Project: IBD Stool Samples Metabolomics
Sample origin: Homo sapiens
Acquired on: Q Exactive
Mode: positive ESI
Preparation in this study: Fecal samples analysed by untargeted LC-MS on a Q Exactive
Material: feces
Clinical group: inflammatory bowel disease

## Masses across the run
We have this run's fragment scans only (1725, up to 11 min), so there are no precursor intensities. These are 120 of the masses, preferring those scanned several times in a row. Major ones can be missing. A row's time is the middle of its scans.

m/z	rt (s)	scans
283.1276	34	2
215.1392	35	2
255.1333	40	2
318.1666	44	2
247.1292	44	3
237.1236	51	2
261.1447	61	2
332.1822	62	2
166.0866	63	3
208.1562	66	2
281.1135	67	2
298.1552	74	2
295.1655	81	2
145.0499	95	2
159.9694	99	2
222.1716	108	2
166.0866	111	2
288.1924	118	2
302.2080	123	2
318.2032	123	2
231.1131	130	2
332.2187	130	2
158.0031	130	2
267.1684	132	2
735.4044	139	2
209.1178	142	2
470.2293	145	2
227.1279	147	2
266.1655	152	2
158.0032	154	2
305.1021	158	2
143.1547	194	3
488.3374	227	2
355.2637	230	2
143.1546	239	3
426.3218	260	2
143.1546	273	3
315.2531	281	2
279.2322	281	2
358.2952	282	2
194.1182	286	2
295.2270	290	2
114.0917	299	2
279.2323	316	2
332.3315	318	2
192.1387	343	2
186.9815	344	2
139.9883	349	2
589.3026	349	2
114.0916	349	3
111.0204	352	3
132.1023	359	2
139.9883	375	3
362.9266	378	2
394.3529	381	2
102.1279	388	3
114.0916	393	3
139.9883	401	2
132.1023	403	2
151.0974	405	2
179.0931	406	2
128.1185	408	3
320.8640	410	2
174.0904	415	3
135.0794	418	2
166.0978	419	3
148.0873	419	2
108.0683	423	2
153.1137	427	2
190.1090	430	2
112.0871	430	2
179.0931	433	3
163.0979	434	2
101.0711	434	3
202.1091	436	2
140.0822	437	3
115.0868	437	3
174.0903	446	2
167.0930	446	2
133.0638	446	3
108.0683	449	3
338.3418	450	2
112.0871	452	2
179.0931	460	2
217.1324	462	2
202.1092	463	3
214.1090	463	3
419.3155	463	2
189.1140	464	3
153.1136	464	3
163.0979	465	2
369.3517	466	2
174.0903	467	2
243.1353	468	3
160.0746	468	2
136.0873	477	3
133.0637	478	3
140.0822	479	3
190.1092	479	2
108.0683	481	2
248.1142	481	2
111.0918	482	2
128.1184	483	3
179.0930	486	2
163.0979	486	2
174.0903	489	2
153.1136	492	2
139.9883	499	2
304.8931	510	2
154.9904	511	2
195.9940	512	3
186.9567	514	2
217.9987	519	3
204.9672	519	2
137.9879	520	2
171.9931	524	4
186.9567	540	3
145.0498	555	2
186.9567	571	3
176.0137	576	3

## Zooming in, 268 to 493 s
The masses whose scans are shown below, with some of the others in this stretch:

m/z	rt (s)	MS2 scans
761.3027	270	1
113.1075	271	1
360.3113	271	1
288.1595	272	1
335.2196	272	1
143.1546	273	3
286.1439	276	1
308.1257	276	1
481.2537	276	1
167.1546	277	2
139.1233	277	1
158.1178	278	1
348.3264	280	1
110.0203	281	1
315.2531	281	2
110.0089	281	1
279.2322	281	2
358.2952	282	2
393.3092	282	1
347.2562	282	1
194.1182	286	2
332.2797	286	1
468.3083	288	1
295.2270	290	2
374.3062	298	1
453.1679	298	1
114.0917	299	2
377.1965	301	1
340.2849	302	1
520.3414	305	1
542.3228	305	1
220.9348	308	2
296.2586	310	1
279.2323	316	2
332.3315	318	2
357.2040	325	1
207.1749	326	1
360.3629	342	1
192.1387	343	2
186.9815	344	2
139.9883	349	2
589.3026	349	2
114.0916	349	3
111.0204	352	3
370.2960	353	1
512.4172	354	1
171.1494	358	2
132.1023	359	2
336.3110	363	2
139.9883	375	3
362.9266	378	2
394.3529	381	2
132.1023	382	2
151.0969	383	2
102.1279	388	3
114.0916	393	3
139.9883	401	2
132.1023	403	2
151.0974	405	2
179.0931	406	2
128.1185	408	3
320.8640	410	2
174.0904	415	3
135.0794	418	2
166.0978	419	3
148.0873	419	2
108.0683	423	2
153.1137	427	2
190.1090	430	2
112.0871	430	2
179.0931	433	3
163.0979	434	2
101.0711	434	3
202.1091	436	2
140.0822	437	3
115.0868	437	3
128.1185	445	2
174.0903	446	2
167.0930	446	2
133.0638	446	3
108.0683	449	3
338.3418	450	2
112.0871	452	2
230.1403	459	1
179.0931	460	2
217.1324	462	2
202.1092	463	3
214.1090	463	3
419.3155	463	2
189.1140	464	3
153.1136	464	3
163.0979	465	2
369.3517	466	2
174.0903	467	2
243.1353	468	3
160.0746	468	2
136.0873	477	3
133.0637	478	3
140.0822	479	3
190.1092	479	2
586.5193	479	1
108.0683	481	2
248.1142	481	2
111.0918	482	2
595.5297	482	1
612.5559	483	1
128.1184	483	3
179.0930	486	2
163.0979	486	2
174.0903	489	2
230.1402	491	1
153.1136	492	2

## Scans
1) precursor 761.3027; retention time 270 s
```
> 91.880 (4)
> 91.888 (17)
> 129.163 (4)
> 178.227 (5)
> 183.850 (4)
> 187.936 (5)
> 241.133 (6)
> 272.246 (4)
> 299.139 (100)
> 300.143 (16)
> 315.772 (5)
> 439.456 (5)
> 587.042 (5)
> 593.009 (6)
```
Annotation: Likely formula C39H44N4O12 ([M+H]+, ion C39H45N4O12+). Confidence 0.73. Likely class: Tetrapyrroles and derivatives.
Fragment ions: 299.139 = C17H19N2O3+; 241.133 = C15H17N2O+
Ranked candidates for C39H44N4O12 [M+H]+: 0.28 Bilirubin glucuronide, C=CC1=C(C)C(=Cc2[nH]c(Cc3[nH]c(C=C4NC(=O)C(C)=C4C=C)c(C)c3CCC(=O)O)c(CCC(=O)OC3OC(C(=O)O)C(O)C(O)C3O)c2C)NC1=O; 0.15 mono(glucosyluronic acid)bilirubin, C=CC1=C(C)C(=Cc2[nH]c(Cc3[nH]c(C=C4NC(=O)C(C)=C4C=C)c(C)c3CCC(=O)OC3OC(C(=O)O)C(O)C(O)C3O)c(CCC(=O)O)c2C)NC1=O; 0.08 C=CC1=C(C)C(=Cc2[nH]c(Cc3[nH]c(C=C4NC(=O)C(C)=C4C=C)c(C)c3CCC(=O)O)c(CCC(=O)OC3C(O)OC(C(=O)O)C(O)C3O)c2C)NC1=O; 0.04 C=CC1=C(C)C(=Cc2[nH]c(Cc3[nH]c(C=C4NC(=O)C(C)=C4C=C)c(C)c3CCC(=O)OC3C(O)C(O)OC(C(=O)O)C3O)c(CCC(=O)O)c2C)NC1=O; 0.45 not listed

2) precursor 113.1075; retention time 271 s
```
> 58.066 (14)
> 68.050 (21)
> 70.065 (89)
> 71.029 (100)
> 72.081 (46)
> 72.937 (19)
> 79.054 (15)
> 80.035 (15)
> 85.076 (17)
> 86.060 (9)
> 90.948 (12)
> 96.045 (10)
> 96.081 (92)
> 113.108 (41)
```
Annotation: Ion formula C6H13N2+; adduct and structure open. Confidence 1.00.
Fragment ions: 113.108 = precursor; 96.081 = C6H10N+ (NH3 lost); 85.076 = C4H9N2+ (C2H4 lost); 72.081 = C4H10N+ (C2H3N lost); 70.065 = C4H8N+ (C2H5N lost); 68.050 = C4H6N+ (C2H7N lost); 58.066 = C3H8N+ (C3H5N lost)

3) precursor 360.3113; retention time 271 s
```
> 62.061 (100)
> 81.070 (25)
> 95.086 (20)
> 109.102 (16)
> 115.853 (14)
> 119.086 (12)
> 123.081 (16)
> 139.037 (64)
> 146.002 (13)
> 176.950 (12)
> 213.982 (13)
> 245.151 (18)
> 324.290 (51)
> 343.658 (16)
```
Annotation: Ion formula probably C20H42NO4+. Confidence 0.82.
Fragment ions: 324.290 = C20H38NO2+ (2 H2O lost); 123.081 = C8H11O+; 119.086 = C9H11+; 109.102 = C8H13+; 95.086 = C7H11+; 81.070 = C6H9+; 62.061 = C2H8NO+
Ranked candidates for C20H41NO4 [M+H]+: 0.30 9,10-dihydroxy-N-(2-hydroxyethyl)octadecanamide, CCCCCCCCC(O)C(O)CCCCCCCC(=O)NCCO; 0.70 not listed

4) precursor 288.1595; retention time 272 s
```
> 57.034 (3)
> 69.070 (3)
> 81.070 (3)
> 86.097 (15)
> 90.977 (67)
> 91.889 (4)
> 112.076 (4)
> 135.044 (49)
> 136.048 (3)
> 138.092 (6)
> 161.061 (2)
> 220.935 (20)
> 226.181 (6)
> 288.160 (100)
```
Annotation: Likely Piperanine, O=C(C=CCCc1ccc2c(c1)OCO2)N1CCCCC1 (C17H21NO3, [M+H]+).

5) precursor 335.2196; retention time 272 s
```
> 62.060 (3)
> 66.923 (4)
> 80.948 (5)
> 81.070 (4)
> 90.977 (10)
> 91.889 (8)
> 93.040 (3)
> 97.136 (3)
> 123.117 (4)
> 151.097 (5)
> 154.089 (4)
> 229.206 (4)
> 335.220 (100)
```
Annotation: Ion formula probably C18H32NaO4+. This ion alone may not settle the call.

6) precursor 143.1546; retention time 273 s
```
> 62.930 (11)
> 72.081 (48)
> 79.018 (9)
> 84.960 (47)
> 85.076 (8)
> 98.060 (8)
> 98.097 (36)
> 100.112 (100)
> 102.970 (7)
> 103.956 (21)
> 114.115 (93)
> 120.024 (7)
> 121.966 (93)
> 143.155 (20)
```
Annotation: Likely formula C8H18N2 ([M+H]+, ion C8H19N2+). Confidence 0.80.
Fragment ions: 143.155 = precursor; 100.112 = C6H14N+ (C2H5N lost); 98.097 = C6H12N+ (C2H7N lost); 85.076 = C4H9N2+ (C4H10 lost); 72.081 = C4H10N+ (C4H9N lost)

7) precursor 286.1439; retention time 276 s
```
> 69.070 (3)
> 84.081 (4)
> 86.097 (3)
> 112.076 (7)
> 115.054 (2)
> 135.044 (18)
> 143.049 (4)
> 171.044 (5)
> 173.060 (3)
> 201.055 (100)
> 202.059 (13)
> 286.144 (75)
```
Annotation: Level 2: Piperine | C17H19NO3 | [M+H]+ | O=C(C=CC=Cc1ccc2c(c1)OCO2)N1CCCCC1. Compound class: Alkaloids and derivatives.
Fragment ions: 286.144 = precursor; 201.055 = C12H9O3+ (piece *C(=O)C=CC=Cc1ccc2c(c1)OCO2); 173.060 = C11H9O2+ (piece *C=CC=Cc1ccc2c(c1)OCO2); 171.044 = C11H7O2+; 143.049 = C10H7O+; 135.044 = C8H7O2+; 115.054 = C9H7+; 112.076 = C6H10NO+ (piece *C(=O)N1CCCCC1); 86.097 = C5H12N+ (piece *N1CCCCC1); 84.081 = C5H10N+ tetrahydropyridinium (piperidine type); 69.070 = C5H9+

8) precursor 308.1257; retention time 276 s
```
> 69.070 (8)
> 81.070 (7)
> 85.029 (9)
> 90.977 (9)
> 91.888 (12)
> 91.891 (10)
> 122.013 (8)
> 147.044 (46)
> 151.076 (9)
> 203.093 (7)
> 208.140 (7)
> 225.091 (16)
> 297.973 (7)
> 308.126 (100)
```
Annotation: Comes out with scan 7, and together they fit one molecule, C17H19NO3, as [M+H]+ there and [M+Na]+ here. So this ion is probably C17H19NNaO3+.
Fragment ions: 308.126 = precursor; 225.091 = C15H13O2+ (C2H6NNaO lost); 203.093 = C10H14NNaO2+•; 151.076 = C9H11O2+; 147.044 = C9H7O2+; 85.029 = C4H5O2+; 81.070 = C6H9+; 69.070 = C5H9+
Ranked candidates for C17H19NO3 [M+Na]+: 0.12 Piperine, O=C(C=CC=Cc1ccc2c(c1)OCO2)N1CCCCC1; 0.04 3,4-dimethoxy-N-[(4-methylphenyl)methyl]benzamide, COc1ccc(C(=O)NCc2ccc(C)cc2)cc1OC; 0.84 not listed

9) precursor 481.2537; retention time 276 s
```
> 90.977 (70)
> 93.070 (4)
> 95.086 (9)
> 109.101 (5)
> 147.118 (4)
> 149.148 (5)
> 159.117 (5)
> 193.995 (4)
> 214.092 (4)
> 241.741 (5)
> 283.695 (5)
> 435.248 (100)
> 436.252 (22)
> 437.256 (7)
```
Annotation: Neutral losses: CH2O2 to 435.248. Fragments with one fitting formula: 109.101 C8H13+, 95.086 C7H11+. No formula scored well. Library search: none.

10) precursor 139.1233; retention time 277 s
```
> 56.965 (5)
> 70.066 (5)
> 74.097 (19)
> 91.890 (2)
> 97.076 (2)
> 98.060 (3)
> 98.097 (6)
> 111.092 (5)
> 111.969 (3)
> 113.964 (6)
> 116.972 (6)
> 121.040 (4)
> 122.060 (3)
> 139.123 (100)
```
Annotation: Ion formula probably C8H15N2+. This scan alone may not settle the call. Confidence 0.87.
Fragment ions: 139.123 = precursor; 111.092 = C6H11N2+ (C2H4 lost); 98.097 = C6H12N+ (C2H3N lost); 97.076 = C5H9N2+ (C3H6 lost); 74.097 = C4H12N+ (C4H3N lost); 70.066 = C4H8N+ (C4H7N lost)

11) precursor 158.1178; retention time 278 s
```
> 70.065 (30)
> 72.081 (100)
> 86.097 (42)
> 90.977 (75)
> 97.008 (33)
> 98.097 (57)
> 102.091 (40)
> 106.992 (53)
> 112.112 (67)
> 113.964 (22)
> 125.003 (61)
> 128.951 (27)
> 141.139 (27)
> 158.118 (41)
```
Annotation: Likely formula C8H15NO2 ([M+H]+, ion C8H16NO2+). Confidence 0.81.
Fragment ions: 158.118 = precursor; 112.112 = C7H14N+ (CH2O2 lost); 102.091 = C5H12NO+ (C3H4O lost); 98.097 = C6H12N+ (C2H4O2 lost); 86.097 = C5H12N+ (C3H4O2 lost); 72.081 = C4H10N+ (C4H6O2 lost); 70.065 = C4H8N+ (C4H8O2 lost)

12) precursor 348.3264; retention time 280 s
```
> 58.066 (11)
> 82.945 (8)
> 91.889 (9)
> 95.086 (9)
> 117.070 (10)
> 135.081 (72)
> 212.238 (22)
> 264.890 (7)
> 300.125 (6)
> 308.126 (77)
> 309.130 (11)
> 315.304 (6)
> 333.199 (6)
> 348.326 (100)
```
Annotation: Ion formula C23H42NO+; adduct and structure open. Confidence 0.98. Likely class: Benzene and substituted derivatives. This scan alone may not settle the call.
Fragment ions: 348.326 = precursor; 212.238 = C14H30N+; 135.081 = C9H11O+; 117.070 = C9H9+; 95.086 = C7H11+; 58.066 = C3H8N+

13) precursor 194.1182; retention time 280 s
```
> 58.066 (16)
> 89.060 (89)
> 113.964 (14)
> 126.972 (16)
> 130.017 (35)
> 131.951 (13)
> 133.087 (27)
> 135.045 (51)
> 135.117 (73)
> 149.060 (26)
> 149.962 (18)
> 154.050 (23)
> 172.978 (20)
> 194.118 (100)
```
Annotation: Ion formula probably C11H16NO2+. This scan alone may not settle the call. Confidence 0.78.
Fragment ions: 194.118 = precursor; 149.060 = C9H9O2+ (C2H7N lost); 135.117 = C10H15+ (CHNO2 lost); 135.045 = C8H7O2+ (C3H9N lost); 58.066 = C3H8N+
Ranked candidates: 0.24 (3-carboxyphenyl)methyl-trimethylazanium, C[N+](C)(C)Cc1cccc(C(=O)O)c1 as [M]+; 0.13 (4-carboxyphenyl)methyl-trimethylazanium, C[N+](C)(C)Cc1ccc(C(=O)O)cc1 as [M]+; 0.05 1,3-Benzodioxolylbutanamine, CCC(N)Cc1ccc2c(c1)OCO2 as [M+H]+; 0.58 not listed

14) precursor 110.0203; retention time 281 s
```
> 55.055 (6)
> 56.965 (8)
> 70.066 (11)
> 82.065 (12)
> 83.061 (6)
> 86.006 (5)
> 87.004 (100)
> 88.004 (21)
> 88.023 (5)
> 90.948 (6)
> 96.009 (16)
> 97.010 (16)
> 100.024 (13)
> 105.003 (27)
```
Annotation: Reads as inorganic or metal-containing ion. Confidence 0.91.

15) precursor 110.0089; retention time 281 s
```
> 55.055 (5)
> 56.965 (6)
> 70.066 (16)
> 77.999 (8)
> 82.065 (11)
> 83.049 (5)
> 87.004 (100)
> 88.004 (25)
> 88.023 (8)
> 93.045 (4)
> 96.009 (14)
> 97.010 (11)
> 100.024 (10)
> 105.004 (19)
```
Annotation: Reads as magnesium adduct ion (MgC3H4NO2+). Confidence 0.94.

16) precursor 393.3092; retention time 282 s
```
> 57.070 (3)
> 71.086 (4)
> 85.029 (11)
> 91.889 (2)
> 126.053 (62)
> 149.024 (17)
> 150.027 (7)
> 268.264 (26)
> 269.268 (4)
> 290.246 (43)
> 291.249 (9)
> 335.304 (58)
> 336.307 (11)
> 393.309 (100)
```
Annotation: [M+Na]+ of C21H42N2O3; probably Myristamidopropyl betaine, CCCCCCCCCCCCCC(=O)NCCC[N+](C)(C)CC(=O)[O-] or a near isomer. Confidence 0.71. Likely class: Carboxylic acids and derivatives.
Fragment ions: 393.309 = precursor; 335.304 = C19H40N2NaO+ (C2H2O2 lost); 290.246 = C17H33NNaO+; 268.264 = C17H34NO+; 126.053 = C4H9NNaO2+; 85.029 = C4H5O2+; 71.086 = C5H11+; 57.070 = C4H9+

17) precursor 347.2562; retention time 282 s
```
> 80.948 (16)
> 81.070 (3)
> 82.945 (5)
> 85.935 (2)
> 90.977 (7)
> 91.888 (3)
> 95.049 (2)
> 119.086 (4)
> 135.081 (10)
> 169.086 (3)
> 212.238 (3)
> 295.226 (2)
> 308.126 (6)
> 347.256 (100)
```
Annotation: Fragments with one fitting formula: 169.086 C9H13O3+, 135.081 C9H11O+, 119.086 C9H11+, 95.049 C6H7O+, 81.070 C6H9+. No formula scored well. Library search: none.

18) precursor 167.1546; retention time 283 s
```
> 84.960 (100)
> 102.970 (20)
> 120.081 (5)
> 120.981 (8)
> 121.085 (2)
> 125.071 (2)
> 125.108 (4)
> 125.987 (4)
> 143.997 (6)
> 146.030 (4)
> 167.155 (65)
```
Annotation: Ion formula probably C10H19N2+. The call may need more than this one scan. Much of the strong signal is not assigned to this ion.

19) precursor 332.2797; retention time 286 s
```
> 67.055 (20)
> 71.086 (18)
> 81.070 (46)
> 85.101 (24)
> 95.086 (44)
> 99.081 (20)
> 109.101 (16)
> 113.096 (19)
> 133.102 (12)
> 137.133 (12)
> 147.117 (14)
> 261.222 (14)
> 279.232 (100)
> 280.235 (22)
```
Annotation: Likely formula C18H34O4 ([M+NH4]+, ion C18H38NO4+). Confidence 0.94.
Fragment ions: 279.232 = C18H31O2+ (2 H2O + NH3 lost); 261.222 = C18H29O+; 147.117 = C11H15+; 137.133 = C10H17+; 133.102 = C10H13+; 113.096 = C7H13O+; 109.101 = C8H13+; 99.081 = C6H11O+; 95.086 = C7H11+; 85.101 = C6H13+; 81.070 = C6H9+; 71.086 = C5H11+; 67.055 = C5H7+

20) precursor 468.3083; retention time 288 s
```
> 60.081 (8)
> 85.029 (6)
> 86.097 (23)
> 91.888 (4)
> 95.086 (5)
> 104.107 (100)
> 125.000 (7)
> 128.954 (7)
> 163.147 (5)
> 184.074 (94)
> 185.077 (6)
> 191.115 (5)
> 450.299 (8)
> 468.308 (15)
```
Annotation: lysophosphatidylcholine; LPC 14:0; C22H46NO7P; [M+H]+.
Fragment ions: 468.308 = precursor; 450.299 = C22H45NO6P+ (H2O lost); 184.074 = C5H15NO4P+; 125.000 = C2H6O4P+; 104.107 = C5H14NO+; 95.086 = C7H11+; 86.097 = C5H12N+; 85.029 = C4H5O2+; 60.081 = C3H10N+

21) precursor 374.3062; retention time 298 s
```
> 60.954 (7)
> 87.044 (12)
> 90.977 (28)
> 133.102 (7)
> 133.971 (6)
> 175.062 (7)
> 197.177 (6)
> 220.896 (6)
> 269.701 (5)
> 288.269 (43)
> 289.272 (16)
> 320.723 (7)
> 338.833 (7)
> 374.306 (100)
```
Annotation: Ion formula probably C24H40NO2+.

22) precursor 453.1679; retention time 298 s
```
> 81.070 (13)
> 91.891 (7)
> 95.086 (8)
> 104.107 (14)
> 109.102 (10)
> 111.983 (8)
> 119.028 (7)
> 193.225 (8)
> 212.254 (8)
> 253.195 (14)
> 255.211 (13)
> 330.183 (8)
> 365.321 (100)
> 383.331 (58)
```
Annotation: Fragments with one fitting formula: 109.102 C8H13+, 104.107 C5H14NO+, 95.086 C7H11+, 81.070 C6H9+. No formula scored well. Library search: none.

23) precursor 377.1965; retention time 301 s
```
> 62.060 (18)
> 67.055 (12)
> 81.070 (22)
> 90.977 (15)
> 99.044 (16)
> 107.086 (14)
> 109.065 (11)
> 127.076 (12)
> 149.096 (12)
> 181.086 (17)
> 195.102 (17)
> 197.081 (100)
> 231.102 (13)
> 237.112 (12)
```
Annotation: Ion formula probably C21H29O6+. Confidence 0.86.
Fragment ions: 237.112 = C13H17O4+; 231.102 = C14H15O3+; 197.081 = C10H13O4+; 195.102 = C11H15O3+; 181.086 = C10H13O3+; 149.096 = C10H13O+; 127.076 = C7H11O2+; 109.065 = C7H9O+; 107.086 = C8H11+; 99.044 = C5H7O2+; 81.070 = C6H9+; 67.055 = C5H7+

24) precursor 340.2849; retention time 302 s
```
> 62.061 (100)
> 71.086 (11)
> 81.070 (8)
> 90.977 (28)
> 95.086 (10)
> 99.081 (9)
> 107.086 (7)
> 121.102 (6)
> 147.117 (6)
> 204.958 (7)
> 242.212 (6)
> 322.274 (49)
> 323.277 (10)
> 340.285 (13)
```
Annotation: Likely formula C20H37NO3 ([M+H]+, ion C20H38NO3+). Confidence 0.95. Likely class: Organonitrogen compounds.
Fragment ions: 340.285 = precursor; 322.274 = C20H36NO2+ (H2O lost); 242.212 = C14H28NO2+ (C6H10O lost); 147.117 = C11H15+; 121.102 = C9H13+; 107.086 = C8H11+; 99.081 = C6H11O+; 95.086 = C7H11+; 81.070 = C6H9+; 71.086 = C5H11+; 62.061 = C2H8NO+

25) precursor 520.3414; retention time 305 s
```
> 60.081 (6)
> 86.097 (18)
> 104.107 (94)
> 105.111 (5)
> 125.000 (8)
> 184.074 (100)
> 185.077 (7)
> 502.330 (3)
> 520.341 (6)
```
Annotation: [M+H]+ of LPC 18:2, C26H50NO7P (rule-based lipid annotation).
Fragment ions: 520.341 = precursor; 184.074 = C5H15NO4P+; 125.000 = C2H6O4P+; 104.107 = C5H14NO+; 86.097 = C5H12N+; 60.081 = C3H10N+

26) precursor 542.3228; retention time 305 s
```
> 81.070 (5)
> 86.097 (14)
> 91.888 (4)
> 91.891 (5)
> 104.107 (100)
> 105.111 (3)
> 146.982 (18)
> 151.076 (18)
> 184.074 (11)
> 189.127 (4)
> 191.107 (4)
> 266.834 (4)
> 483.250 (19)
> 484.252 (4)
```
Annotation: Appears at about the same time as scan 25, and together they fit one molecule, C26H50NO7P, as [M+H]+ there and [M+Na]+ here. That would make the ion C26H50NNaO7P+.
Fragment ions: 483.250 = C23H41NaO7P+ (C3H9N lost); 189.127 = C13H17O+; 151.076 = C9H11O2+; 146.982 = C2H5NaO4P+; 104.107 = C5H14NO+; 86.097 = C5H12N+; 81.070 = C6H9+

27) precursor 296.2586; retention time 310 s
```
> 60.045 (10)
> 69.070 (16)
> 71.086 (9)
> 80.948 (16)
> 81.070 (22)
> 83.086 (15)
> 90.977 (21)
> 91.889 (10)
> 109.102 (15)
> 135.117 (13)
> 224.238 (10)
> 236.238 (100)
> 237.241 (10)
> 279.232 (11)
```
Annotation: Ion formula C18H34NO2+; adduct and structure open. Confidence 0.99.
Fragment ions: 279.232 = C18H31O2+ (NH3 lost); 236.238 = C16H30N+ (C2H4O2 lost); 224.238 = C15H30N+ (C3H4O2 lost); 135.117 = C10H15+; 109.102 = C8H13+; 83.086 = C6H11+; 81.070 = C6H9+; 71.086 = C5H11+; 69.070 = C5H9+; 60.045 = C2H6NO+

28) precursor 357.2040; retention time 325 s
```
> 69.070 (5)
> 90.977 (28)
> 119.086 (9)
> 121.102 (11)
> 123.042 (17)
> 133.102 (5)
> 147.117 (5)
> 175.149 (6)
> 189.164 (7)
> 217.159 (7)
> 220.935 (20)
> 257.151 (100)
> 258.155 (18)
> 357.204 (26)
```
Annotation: Likely formula C20H30O4 ([M+Na]+, ion C20H30NaO4+). Confidence 0.95.
Fragment ions: 357.204 = precursor; 257.151 = C15H22NaO2+; 217.159 = C15H21O+; 189.164 = C14H21+; 175.149 = C13H19+; 147.117 = C11H15+; 133.102 = C10H13+; 123.042 = C5H8NaO2+; 121.102 = C9H13+; 119.086 = C9H11+; 69.070 = C5H9+
Ranked candidates for C20H30O4 [M+Na]+: 0.12 Crispanone, CC=C(C)C(=O)OC1C=C(C)CCC2(O)C(C(C)C)CC(=O)C12C; 0.12 CC=C(C)C(=O)OC1C=C(C(=O)O)CCC=C(C)CCCC1(C)C; 0.05 Lapidine, CC=C(C)C(=O)OC1CC(C)=CC(=O)C2(C)CCC(O)(C(C)C)C12; 0.71 not listed

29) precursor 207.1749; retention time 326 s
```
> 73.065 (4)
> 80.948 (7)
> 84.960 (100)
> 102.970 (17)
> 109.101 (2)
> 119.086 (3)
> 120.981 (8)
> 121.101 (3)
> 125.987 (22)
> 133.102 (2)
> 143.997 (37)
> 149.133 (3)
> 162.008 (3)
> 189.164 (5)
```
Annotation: Ion formula probably C14H23O+. This scan alone may not settle the call. Much of the strong signal is not assigned to this ion.

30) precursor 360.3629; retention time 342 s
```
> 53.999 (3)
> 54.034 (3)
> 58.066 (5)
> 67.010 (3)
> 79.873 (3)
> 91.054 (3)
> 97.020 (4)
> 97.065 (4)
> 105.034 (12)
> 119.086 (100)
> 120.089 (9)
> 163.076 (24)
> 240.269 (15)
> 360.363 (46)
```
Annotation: Likely formula C25H46N ([M]+, ion C25H46N+). Confidence 0.97. Likely class: Benzene and substituted derivatives.
Fragment ions: 360.363 = precursor; 240.269 = C16H34N+; 119.086 = C9H11+; 58.066 = C3H8N+
Ranked candidates for C25H46N [M]+: 0.47 (4-ethylphenyl)methyl-dimethyl-tetradecylazanium, CCCCCCCCCCCCCC[N+](C)(C)Cc1ccc(CC)cc1; 0.53 not listed

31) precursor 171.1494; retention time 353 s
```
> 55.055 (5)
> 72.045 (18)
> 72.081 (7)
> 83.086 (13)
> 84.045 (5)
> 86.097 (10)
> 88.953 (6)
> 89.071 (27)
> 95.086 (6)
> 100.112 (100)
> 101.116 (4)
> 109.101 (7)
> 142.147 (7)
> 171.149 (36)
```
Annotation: Likely formula C9H18N2O ([M+H]+, ion C9H19N2O+). Confidence 0.92.
Fragment ions: 171.149 = precursor; 109.101 = C8H13+ (CH6N2O lost); 100.112 = C6H14N+ (C3H5NO lost); 95.086 = C7H11+ (C2H8N2O lost); 89.071 = C3H9N2O+ (C6H10 lost); 86.097 = C5H12N+ (C4H7NO lost); 84.045 = C4H6NO+ (C5H13N lost); 83.086 = C6H11+ (C3H8N2O lost); 72.081 = C4H10N+ (C5H9NO lost); 72.045 = C3H6NO+ (C6H13N lost); 55.055 = C4H7+
Ranked candidates for C9H18N2O [M+H]+: 0.04 3-amino-N-cyclohexylpropanamide, NCCC(=O)NC1CCCCC1; 0.04 1-Cyclohexyl-3-ethylurea, CCNC(=O)NC1CCCCC1; 0.03 2-amino-N-cyclohexylpropanamide, CC(N)C(=O)NC1CCCCC1; 0.89 not listed

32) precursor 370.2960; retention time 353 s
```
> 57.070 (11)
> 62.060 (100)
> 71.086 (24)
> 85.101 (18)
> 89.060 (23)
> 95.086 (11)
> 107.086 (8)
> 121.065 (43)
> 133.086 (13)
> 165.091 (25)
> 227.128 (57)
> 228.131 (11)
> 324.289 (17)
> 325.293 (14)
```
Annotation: Ion formula C21H40NO4+; adduct and structure open. Confidence 0.99.
Fragment ions: 324.289 = C20H38NO2+ (CH2O2 lost); 227.128 = C12H19O4+; 165.091 = C10H13O2+; 121.065 = C8H9O+; 107.086 = C8H11+; 95.086 = C7H11+; 85.101 = C6H13+; 71.086 = C5H11+; 62.060 = C2H8NO+; 57.070 = C4H9+

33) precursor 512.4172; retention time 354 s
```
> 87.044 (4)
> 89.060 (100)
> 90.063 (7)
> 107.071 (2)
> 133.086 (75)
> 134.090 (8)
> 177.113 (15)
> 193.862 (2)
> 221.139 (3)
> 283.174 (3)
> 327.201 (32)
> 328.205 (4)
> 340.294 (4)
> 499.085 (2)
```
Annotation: Likely formula C26H54O8 ([M+NH4]+, ion C26H58NO8+). Confidence 0.94. Likely class: Organooxygen compounds.
Fragment ions: 327.201 = C14H31O8+; 177.113 = C8H17O4+; 133.086 = C6H13O3+; 89.060 = C4H9O2+; 87.044 = C4H7O2+

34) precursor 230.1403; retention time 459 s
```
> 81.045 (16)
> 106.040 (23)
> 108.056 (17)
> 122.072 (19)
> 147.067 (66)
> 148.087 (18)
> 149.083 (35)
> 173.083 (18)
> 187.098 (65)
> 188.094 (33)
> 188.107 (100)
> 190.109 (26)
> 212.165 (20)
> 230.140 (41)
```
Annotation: Ion formula C12H16N5+; adduct and structure open. This ion alone may not settle the call. Confidence 0.93.
Fragment ions: 230.140 = precursor; 190.109 = C9H12N5+ (C3H4 lost); 188.107 = C10H12N4+•; 188.094 = C9H10N5+ (C3H6 lost); 187.098 = C10H11N4+ (C2H5N lost); 173.083 = C9H9N4+ (C3H7N lost); 149.083 = C7H9N4+ (C5H7N lost); 148.087 = C8H10N3+ (C4H6N2 lost); 147.067 = C7H7N4+ (C5H9N lost); 122.072 = C6H8N3+; 108.056 = C5H6N3+; 106.040 = C5H4N3+; 81.045 = C4H5N2+

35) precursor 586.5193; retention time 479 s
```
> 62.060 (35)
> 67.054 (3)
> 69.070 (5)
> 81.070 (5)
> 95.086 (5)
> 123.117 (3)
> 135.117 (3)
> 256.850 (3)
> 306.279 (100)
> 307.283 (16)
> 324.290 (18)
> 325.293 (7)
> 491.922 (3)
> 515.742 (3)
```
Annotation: Likely formula C38H67NO3 ([M+H]+, ion C38H68NO3+). Confidence 0.92. Likely class: Fatty Acyls.
Fragment ions: 324.290 = C20H38NO2+; 306.279 = C20H36NO+; 95.086 = C7H11+; 81.070 = C6H9+; 69.070 = C5H9+; 62.060 = C2H8NO+
Ranked candidates for C38H67NO3 [M+H]+: 0.17 CCCCCC=CCC=CCCCCCCCC(=O)NCCOC(=O)CCCCCCCC=CCC=CCCCCC (in silico); 0.14 CCCCCC=CCC=CCCCCCCCC(=O)N(CCO)C(=O)CCCCCCCC=CCC=CCCCCC; 0.69 not listed

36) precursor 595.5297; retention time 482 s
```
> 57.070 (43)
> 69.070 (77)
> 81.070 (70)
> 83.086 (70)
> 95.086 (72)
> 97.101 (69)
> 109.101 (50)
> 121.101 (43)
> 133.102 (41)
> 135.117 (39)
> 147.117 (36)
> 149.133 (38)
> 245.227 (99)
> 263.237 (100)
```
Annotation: Ion formula C37H71O5+; adduct and structure open. Confidence 0.97. Likely class: Fatty Acyls.
Fragment ions: 263.237 = C18H31O+; 245.227 = C18H29+; 149.133 = C11H17+; 147.117 = C11H15+; 135.117 = C10H15+; 133.102 = C10H13+; 121.101 = C9H13+; 109.101 = C8H13+; 97.101 = C7H13+; 95.086 = C7H11+; 83.086 = C6H11+; 81.070 = C6H9+; 69.070 = C5H9+; 57.070 = C4H9+

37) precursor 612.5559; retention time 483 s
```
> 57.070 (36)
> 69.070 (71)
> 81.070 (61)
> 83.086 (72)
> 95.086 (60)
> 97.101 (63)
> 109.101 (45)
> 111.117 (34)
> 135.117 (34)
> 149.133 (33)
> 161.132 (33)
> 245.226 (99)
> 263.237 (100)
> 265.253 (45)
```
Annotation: Ion formula probably C37H74NO5+.
Fragment ions: 265.253 = C18H33O+; 263.237 = C18H31O+; 245.226 = C18H29+; 161.132 = C12H17+; 149.133 = C11H17+; 135.117 = C10H15+; 111.117 = C8H15+; 109.101 = C8H13+; 97.101 = C7H13+; 95.086 = C7H11+; 83.086 = C6H11+; 81.070 = C6H9+; 69.070 = C5H9+; 57.070 = C4H9+

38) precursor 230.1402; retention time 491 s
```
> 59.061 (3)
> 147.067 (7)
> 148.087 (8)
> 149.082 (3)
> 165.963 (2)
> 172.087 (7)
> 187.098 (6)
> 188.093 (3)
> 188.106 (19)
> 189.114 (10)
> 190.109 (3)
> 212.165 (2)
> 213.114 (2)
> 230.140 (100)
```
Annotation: Ion formula probably C12H16N5+. Confidence 0.67.
Fragment ions: 230.140 = precursor; 213.114 = C12H13N4+ (NH3 lost); 189.114 = C10H13N4+ (C2H3N lost); 188.106 = C10H12N4+•; 188.093 = C9H10N5+ (C3H6 lost); 187.098 = C10H11N4+ (C2H5N lost); 172.087 = C10H10N3+ (C2H6N2 lost); 149.082 = C7H9N4+ (C5H7N lost); 148.087 = C8H10N3+ (C4H6N2 lost); 147.067 = C7H7N4+ (C5H9N lost); 59.061 = C2H7N2+

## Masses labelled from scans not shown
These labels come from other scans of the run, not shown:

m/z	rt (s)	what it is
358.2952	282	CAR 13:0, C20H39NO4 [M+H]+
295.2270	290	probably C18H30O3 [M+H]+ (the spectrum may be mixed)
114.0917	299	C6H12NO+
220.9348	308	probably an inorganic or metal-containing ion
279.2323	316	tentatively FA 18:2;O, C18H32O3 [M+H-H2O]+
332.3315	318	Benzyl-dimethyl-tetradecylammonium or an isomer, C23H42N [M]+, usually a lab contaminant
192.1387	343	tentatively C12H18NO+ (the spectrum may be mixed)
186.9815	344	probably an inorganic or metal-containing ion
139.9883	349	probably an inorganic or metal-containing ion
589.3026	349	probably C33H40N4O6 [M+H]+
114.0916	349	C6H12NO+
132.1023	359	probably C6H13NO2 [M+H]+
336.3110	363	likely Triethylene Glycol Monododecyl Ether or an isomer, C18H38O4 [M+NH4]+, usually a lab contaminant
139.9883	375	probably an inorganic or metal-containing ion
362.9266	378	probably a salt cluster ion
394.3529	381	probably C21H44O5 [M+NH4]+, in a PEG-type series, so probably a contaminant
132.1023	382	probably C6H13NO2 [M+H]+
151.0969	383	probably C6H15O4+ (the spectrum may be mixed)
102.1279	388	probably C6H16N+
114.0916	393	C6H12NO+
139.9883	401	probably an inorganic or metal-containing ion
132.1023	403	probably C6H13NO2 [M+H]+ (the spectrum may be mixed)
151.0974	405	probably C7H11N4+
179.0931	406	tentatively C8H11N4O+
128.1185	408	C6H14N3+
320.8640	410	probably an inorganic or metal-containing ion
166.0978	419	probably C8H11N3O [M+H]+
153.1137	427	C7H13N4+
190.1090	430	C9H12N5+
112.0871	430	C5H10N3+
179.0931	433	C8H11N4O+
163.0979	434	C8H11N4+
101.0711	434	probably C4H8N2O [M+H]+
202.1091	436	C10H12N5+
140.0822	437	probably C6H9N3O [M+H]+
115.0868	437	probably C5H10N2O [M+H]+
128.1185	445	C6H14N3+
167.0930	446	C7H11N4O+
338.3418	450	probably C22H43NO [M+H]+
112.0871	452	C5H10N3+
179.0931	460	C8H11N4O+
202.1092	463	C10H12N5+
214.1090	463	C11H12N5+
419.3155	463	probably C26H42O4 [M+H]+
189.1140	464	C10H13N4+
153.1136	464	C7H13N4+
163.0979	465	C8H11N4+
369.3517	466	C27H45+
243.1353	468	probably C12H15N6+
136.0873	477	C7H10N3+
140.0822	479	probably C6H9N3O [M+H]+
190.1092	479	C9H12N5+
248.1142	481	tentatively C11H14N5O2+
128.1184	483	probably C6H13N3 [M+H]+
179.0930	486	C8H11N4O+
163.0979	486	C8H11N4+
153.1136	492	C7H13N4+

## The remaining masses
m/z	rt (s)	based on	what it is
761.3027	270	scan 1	probably C39H44N4O12 [M+H]+
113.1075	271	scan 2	C6H13N2+
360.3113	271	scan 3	tentatively C20H42NO4+
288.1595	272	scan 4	likely Piperanine, C17H21NO3 [M+H]+
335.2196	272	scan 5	tentatively C18H32NaO4+
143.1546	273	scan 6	probably C8H18N2 [M+H]+
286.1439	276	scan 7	putatively Piperine, C17H19NO3 [M+H]+
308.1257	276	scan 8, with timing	probably [M+Na]+ of the molecule that gives 286.1439 (putatively Piperine)
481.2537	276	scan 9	not assigned
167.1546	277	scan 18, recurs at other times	tentatively C10H19N2+ (the spectrum may be mixed) (perhaps background, or a peak's tail)
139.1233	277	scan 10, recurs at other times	tentatively C8H15N2+ (perhaps background, or a peak's tail)
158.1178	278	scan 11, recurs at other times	probably C8H15NO2 [M+H]+ (perhaps background, or a peak's tail)
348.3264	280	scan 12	probably C23H42NO+
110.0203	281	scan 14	probably an inorganic or metal-containing ion
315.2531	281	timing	probably [M+H]+ of the molecule that gives 332.2797 (C18H34O4)
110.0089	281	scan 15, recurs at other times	probably a magnesium adduct ion (perhaps background, or a peak's tail)
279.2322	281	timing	probably [M+H-2H2O]+ of the molecule that gives 332.2797 (C18H34O4)
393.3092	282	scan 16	likely Myristamidopropyl betaine or an isomer, C21H42N2O3 [M+Na]+, usually a lab contaminant
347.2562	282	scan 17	not assigned
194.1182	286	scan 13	tentatively C11H16NO2+
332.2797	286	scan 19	probably C18H34O4 [M+NH4]+
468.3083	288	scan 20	LPC 14:0, C22H46NO7P [M+H]+
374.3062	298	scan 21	tentatively C24H40NO2+
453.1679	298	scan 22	not assigned
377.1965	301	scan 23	tentatively C21H29O6+
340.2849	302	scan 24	probably C20H37NO3 [M+H]+
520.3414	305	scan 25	LPC 18:2, C26H50NO7P [M+H]+
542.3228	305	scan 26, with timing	probably [M+Na]+ of the molecule that gives 520.3414 (LPC 18:2)
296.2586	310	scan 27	C18H34NO2+
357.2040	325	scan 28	probably C20H30O4 [M+Na]+
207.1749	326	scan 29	tentatively C14H23O+ (the spectrum may be mixed)
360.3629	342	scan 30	probably C25H46N [M]+
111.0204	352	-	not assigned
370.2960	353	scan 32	C21H40NO4+
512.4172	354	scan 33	probably C26H54O8 [M+NH4]+, in a PEG-type series, so probably a contaminant
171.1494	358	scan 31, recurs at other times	probably C9H18N2O [M+H]+ (perhaps background, or a peak's tail)
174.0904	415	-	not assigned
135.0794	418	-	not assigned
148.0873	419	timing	probably [M+H-H2O]+ of the molecule that gives 166.0978 (C8H11N3O)
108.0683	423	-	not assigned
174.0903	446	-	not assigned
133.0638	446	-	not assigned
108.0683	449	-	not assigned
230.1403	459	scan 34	probably C12H16N5+
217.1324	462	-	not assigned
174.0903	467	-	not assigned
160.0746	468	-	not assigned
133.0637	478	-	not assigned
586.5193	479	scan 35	probably C38H67NO3 [M+H]+
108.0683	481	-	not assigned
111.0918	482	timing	probably [M+H-NH3]+ of the molecule that gives 128.1184 (C6H13N3)
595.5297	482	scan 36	C37H71O5+
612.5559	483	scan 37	tentatively C37H74NO5+
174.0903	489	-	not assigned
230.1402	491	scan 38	tentatively C12H16N5+

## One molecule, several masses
- At 276 s, 2 masses probably come from one molecule, putatively Piperine (C17H19NO3): 286.1439 [M+H]+ and 308.1257 [M+Na]+.
- At 286 s, 3 masses probably come from one molecule, C18H34O4: 332.2797 [M+NH4]+, 315.2531 [M+H]+ and 279.2322 [M+H-2H2O]+.
- At 305 s, 2 masses probably come from one molecule, LPC 18:2 (C26H50NO7P): 520.3414 [M+H]+ and 542.3228 [M+Na]+.
- At 419 s, 2 masses probably come from one molecule, C8H11N3O: 166.0978 [M+H]+ and 148.0873 [M+H-H2O]+.
- At 483 s, 2 masses probably come from one molecule, C6H13N3: 128.1184 [M+H]+ and 111.0918 [M+H-NH3]+.